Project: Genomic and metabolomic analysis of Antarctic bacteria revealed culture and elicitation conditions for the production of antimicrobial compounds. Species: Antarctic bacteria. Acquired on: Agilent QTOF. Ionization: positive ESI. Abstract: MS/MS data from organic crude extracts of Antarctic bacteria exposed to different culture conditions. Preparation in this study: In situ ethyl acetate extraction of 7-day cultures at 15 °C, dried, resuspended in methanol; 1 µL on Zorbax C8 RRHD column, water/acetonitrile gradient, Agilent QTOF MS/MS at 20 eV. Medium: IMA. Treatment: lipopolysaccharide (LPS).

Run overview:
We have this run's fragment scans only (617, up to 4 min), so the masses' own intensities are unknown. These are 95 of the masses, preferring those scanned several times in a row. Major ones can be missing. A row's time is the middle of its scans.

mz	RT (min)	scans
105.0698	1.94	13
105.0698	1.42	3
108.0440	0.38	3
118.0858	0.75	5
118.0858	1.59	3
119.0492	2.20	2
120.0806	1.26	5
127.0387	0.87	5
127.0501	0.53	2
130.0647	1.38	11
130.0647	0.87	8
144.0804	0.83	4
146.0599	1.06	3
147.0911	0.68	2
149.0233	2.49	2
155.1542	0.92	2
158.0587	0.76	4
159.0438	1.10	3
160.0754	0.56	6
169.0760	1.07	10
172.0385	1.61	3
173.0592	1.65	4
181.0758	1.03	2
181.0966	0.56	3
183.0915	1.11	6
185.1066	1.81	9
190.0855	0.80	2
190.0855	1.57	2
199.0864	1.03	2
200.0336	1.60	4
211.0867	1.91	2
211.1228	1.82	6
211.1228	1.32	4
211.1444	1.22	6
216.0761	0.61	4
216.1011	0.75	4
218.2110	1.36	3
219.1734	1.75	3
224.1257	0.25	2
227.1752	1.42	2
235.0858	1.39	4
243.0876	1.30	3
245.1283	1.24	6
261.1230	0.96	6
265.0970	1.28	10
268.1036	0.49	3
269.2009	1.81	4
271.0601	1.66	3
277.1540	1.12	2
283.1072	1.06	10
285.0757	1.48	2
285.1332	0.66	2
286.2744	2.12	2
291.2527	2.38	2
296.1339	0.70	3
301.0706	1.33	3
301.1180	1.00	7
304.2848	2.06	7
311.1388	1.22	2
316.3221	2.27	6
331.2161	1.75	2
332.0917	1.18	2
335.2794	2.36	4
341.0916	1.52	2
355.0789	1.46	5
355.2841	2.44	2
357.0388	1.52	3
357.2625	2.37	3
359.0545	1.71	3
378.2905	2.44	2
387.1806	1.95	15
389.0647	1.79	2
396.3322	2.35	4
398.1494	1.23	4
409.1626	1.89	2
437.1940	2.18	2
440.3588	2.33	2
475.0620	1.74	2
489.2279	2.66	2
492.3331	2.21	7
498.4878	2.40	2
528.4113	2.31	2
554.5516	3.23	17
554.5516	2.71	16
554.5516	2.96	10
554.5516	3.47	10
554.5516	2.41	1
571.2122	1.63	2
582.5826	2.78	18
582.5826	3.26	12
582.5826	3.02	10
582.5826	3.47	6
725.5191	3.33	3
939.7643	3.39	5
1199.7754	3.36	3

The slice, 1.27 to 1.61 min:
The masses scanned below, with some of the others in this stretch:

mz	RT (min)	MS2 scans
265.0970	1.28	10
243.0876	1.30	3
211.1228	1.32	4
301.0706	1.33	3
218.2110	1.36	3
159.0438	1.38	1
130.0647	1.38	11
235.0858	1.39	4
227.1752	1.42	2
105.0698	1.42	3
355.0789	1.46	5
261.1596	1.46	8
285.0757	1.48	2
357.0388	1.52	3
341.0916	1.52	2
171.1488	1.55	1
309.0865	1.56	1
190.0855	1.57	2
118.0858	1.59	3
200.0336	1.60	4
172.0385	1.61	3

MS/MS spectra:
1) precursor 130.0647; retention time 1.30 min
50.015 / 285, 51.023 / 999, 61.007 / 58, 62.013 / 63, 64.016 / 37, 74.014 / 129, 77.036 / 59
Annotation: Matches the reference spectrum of Quinoline. Formula C9H7N, ion [M+H]+, structure c1ccnc2ccccc12.
Peaks:
- 51.023 C4H3+ (loss of C5H5N)

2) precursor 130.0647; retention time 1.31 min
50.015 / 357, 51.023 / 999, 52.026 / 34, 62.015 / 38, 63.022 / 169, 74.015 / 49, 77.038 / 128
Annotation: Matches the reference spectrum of Quinoline. Formula C9H7N, ion [M+H]+, structure c1ccc2ncccc2c1. A positional isomer or stereoisomer could give the same spectrum.
Peaks:
- 77.038 C6H5+ phenyl
- 63.022 C5H3+ (loss of C4H5N)
- 51.023 C4H3+ (loss of C5H5N)

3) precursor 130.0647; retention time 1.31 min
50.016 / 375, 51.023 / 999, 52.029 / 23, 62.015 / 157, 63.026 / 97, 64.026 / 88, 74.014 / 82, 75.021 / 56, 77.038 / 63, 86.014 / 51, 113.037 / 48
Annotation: Level 2: Quinoline | C9H7N | [M+H]+ | c1ccc2ncccc2c1.
Peaks:
- 77.038 C6H5+ phenyl
- 51.023 C4H3+ (loss of C5H5N)

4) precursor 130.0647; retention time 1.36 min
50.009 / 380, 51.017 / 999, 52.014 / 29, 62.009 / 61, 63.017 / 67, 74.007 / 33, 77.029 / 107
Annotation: Best ion formula, uncertain: C9H8N+. Much of the strong signal is not assigned to this ion.

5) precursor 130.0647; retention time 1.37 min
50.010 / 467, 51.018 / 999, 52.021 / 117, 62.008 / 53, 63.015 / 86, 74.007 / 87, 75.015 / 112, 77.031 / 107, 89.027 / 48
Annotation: Best ion formula, uncertain: C9H8N+. Much of the strong signal is not assigned to this ion.

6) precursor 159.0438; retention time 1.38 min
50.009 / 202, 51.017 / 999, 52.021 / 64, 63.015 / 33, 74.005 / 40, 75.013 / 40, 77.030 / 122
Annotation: The ion is C10H7O2+. A better scan would help confirm this. Much of the strong signal is not assigned to this ion.

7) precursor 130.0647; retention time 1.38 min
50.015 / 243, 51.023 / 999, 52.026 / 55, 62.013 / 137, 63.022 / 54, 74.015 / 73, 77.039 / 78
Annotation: Neutral formula C9H7N ([M+H]+); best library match Quinoline, SMILES c1ccc2ncccc2c1. A positional isomer or stereoisomer could give the same spectrum.
Peaks:
- 77.039 C6H5+ phenyl
- 63.022 C5H3+ (loss of C4H5N)
- 51.023 C4H3+ (loss of C5H5N)

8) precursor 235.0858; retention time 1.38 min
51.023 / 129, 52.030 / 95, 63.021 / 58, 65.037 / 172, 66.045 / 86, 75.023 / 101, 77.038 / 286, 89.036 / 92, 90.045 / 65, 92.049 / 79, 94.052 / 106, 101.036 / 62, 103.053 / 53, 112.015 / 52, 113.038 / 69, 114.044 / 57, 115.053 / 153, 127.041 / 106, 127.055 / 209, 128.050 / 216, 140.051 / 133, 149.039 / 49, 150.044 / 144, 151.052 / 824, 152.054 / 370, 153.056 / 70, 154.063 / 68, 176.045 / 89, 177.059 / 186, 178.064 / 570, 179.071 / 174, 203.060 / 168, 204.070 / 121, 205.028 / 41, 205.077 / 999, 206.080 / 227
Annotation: The ion is C15H11N2O+.
Peaks:
- 205.077 C14H9N2+ (loss of CH2O)
- 178.064 C13H8N+ (loss of C2H3NO)
- 154.063 C11H8N+ (loss of C4H3NO)
- 151.052 C12H7+ (loss of C3H4N2O)
- 140.051 C10H6N+ (loss of C5H5NO)
- 128.050 C9H6N+
- 127.055 C10H7+
- 115.053 C9H7+
- 113.038 C9H5+
- 103.053 C8H7+
- 92.049 C6H6N+
- 77.038 C6H5+
- 63.021 C5H3+
- 51.023 C4H3+

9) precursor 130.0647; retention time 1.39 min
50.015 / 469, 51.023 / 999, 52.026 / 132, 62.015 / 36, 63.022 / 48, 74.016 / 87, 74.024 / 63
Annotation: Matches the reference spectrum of Quinoline. Formula C9H7N, ion [M+H]+, structure c1ccc2ncccc2c1. Regioisomers cannot be ruled out by MS2.
Peaks:
- 63.022 C5H3+ (loss of C4H5N)
- 51.023 C4H3+ (loss of C5H5N)

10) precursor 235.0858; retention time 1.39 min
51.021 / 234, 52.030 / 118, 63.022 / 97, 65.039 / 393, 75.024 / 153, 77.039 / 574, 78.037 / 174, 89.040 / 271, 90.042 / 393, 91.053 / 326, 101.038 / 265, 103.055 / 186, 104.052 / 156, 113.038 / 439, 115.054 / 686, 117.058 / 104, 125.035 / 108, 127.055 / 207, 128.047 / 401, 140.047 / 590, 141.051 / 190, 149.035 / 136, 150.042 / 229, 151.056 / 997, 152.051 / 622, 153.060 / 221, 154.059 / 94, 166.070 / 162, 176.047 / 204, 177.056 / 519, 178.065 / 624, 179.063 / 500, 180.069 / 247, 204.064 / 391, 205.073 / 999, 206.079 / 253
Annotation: Likely formula C15H10N2O ([M+H]+, ion C15H11N2O+).

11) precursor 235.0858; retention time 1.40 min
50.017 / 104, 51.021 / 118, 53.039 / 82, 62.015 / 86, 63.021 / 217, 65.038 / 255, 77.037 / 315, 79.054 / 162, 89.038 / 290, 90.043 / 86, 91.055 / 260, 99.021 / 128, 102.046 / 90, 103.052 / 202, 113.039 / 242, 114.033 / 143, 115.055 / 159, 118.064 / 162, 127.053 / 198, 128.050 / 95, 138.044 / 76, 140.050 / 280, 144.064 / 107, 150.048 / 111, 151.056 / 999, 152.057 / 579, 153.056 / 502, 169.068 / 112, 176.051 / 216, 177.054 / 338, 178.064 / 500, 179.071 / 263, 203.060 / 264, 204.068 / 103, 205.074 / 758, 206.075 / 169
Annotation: Likely formula C15H10N2O ([M+H]+, ion C15H11N2O+).
Peaks:
- 205.074 C14H9N2+ (loss of CH2O)
- 178.064 C13H8N+ (loss of C2H3NO)
- 140.050 C10H6N+ (loss of C5H5NO)
- 128.050 C9H6N+
- 127.053 C10H7+
- 115.055 C9H7+
- 113.039 C9H5+
- 91.055 C7H7+
- 89.038 C7H5+
- 77.037 C6H5+
- 65.038 C5H5+
- 63.021 C5H3+
- 53.039 C4H5+

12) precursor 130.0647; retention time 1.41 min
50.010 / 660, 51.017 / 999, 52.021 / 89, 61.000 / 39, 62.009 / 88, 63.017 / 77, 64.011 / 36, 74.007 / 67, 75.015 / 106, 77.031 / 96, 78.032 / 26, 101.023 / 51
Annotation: Best ion formula, uncertain: C9H8N+. Much of the strong signal is not assigned to this ion.

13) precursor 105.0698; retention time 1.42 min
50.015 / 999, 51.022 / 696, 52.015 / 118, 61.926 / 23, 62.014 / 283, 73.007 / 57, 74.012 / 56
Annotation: The ion is C8H9+.
Peaks:
- 51.022 C4H3+ (loss of C4H6)

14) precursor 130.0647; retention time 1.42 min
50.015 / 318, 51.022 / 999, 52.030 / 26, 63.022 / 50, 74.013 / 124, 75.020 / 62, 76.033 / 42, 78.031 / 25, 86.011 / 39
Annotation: Neutral formula C9H7N ([M+H]+); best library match Quinoline, SMILES c1ccc2ncccc2c1.
Peaks:
- 63.022 C5H3+ (loss of C4H5N)
- 51.022 C4H3+ (loss of C5H5N)

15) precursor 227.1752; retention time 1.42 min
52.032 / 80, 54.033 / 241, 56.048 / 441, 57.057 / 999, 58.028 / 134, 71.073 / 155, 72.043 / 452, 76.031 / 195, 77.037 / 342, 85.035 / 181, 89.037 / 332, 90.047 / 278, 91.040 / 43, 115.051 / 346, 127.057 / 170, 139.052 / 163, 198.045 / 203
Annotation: Best ion formula, uncertain: C12H23N2O2+. A better scan would help confirm this.
Candidates for C12H22N2O2 [M+H]+, with the chance of each:
- 10% 1-N,2-N-bis(prop-2-enoxy)cyclohexane-1,2-diamine, C=CCONC1CCCCC1NOCC=C
- 8% CC(=NOCC(O)CNC(C)(C)C)C1C=C1 (in silico)
- 82% none of these
Peaks:
- 115.051 C4H7N2O2+
- 77.037 C6H5+
- 72.043 C3H6NO+
- 58.028 C2H4NO+
- 56.048 C3H6N+
- 54.033 C3H4N+

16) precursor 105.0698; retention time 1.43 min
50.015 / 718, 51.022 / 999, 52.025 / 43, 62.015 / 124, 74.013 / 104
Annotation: The ion is C8H9+.
Peaks:
- 51.022 C4H3+ (loss of C4H6)

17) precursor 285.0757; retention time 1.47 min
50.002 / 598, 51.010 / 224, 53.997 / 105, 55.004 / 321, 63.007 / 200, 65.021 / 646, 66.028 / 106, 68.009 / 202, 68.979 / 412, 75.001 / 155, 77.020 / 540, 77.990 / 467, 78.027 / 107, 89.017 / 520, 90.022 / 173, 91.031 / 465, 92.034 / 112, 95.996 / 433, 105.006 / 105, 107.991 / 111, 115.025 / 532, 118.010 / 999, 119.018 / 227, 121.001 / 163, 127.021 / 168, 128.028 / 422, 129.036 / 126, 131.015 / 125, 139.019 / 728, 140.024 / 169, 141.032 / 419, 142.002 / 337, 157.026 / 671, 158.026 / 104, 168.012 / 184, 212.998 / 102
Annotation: The ion is C16H13O5+. A better scan would help confirm this. Much of the strong signal is not assigned to this ion.

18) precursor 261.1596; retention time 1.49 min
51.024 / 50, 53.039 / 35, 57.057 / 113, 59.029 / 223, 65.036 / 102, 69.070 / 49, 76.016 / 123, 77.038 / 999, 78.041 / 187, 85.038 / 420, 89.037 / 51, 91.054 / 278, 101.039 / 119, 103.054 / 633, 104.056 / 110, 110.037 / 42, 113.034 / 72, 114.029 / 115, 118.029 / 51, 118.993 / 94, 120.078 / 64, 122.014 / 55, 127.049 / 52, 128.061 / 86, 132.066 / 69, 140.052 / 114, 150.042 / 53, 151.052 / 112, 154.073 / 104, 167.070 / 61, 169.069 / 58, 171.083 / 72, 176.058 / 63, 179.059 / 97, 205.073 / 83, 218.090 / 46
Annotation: Likely formula C15H20N2O2 ([M+H]+, ion C15H21N2O2+). A better scan would help confirm this.
Peaks:
- 127.049 C5H7N2O2+
- 118.029 C7H4NO+
- 113.034 C4H5N2O2+
- 103.054 C8H7+
- 101.039 C8H5+
- 91.054 C7H7+
- 89.037 C7H5+
- 85.038 C3H5N2O+
- 77.038 C6H5+
- 69.070 C5H9+
- 51.024 C4H3+

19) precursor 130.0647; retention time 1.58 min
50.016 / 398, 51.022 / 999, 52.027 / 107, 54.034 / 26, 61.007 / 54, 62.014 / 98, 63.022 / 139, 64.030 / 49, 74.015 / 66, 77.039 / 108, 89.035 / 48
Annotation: Quinoline, C9H7N, [M+H]+, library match (level 2). SMILES c1ccc2ncccc2c1.
Peaks:
- 77.039 C6H5+ phenyl
- 63.022 C5H3+ (loss of C4H5N)
- 51.022 C4H3+ (loss of C5H5N)

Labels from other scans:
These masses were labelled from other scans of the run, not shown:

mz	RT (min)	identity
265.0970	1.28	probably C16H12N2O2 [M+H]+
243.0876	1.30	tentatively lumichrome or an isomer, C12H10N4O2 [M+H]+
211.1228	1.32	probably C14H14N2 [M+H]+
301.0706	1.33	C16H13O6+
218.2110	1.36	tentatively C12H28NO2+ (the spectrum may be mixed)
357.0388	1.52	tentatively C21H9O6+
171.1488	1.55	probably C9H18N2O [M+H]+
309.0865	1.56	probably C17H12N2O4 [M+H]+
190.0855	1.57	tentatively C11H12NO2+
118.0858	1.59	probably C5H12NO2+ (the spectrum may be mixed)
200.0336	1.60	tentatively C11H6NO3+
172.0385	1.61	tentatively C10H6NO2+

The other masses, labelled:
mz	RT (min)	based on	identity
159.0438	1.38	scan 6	probably C10H7O2+ (the spectrum may be mixed)
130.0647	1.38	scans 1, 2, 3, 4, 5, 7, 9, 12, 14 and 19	putatively Quinoline, C9H7N [M+H]+
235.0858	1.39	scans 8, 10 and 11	probably C15H10N2O [M+H]+
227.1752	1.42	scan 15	tentatively C12H23N2O2+
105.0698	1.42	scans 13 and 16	C8H9+
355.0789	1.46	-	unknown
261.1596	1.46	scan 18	probably C15H20N2O2 [M+H]+
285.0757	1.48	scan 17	probably C16H13O5+ (the spectrum may be mixed)
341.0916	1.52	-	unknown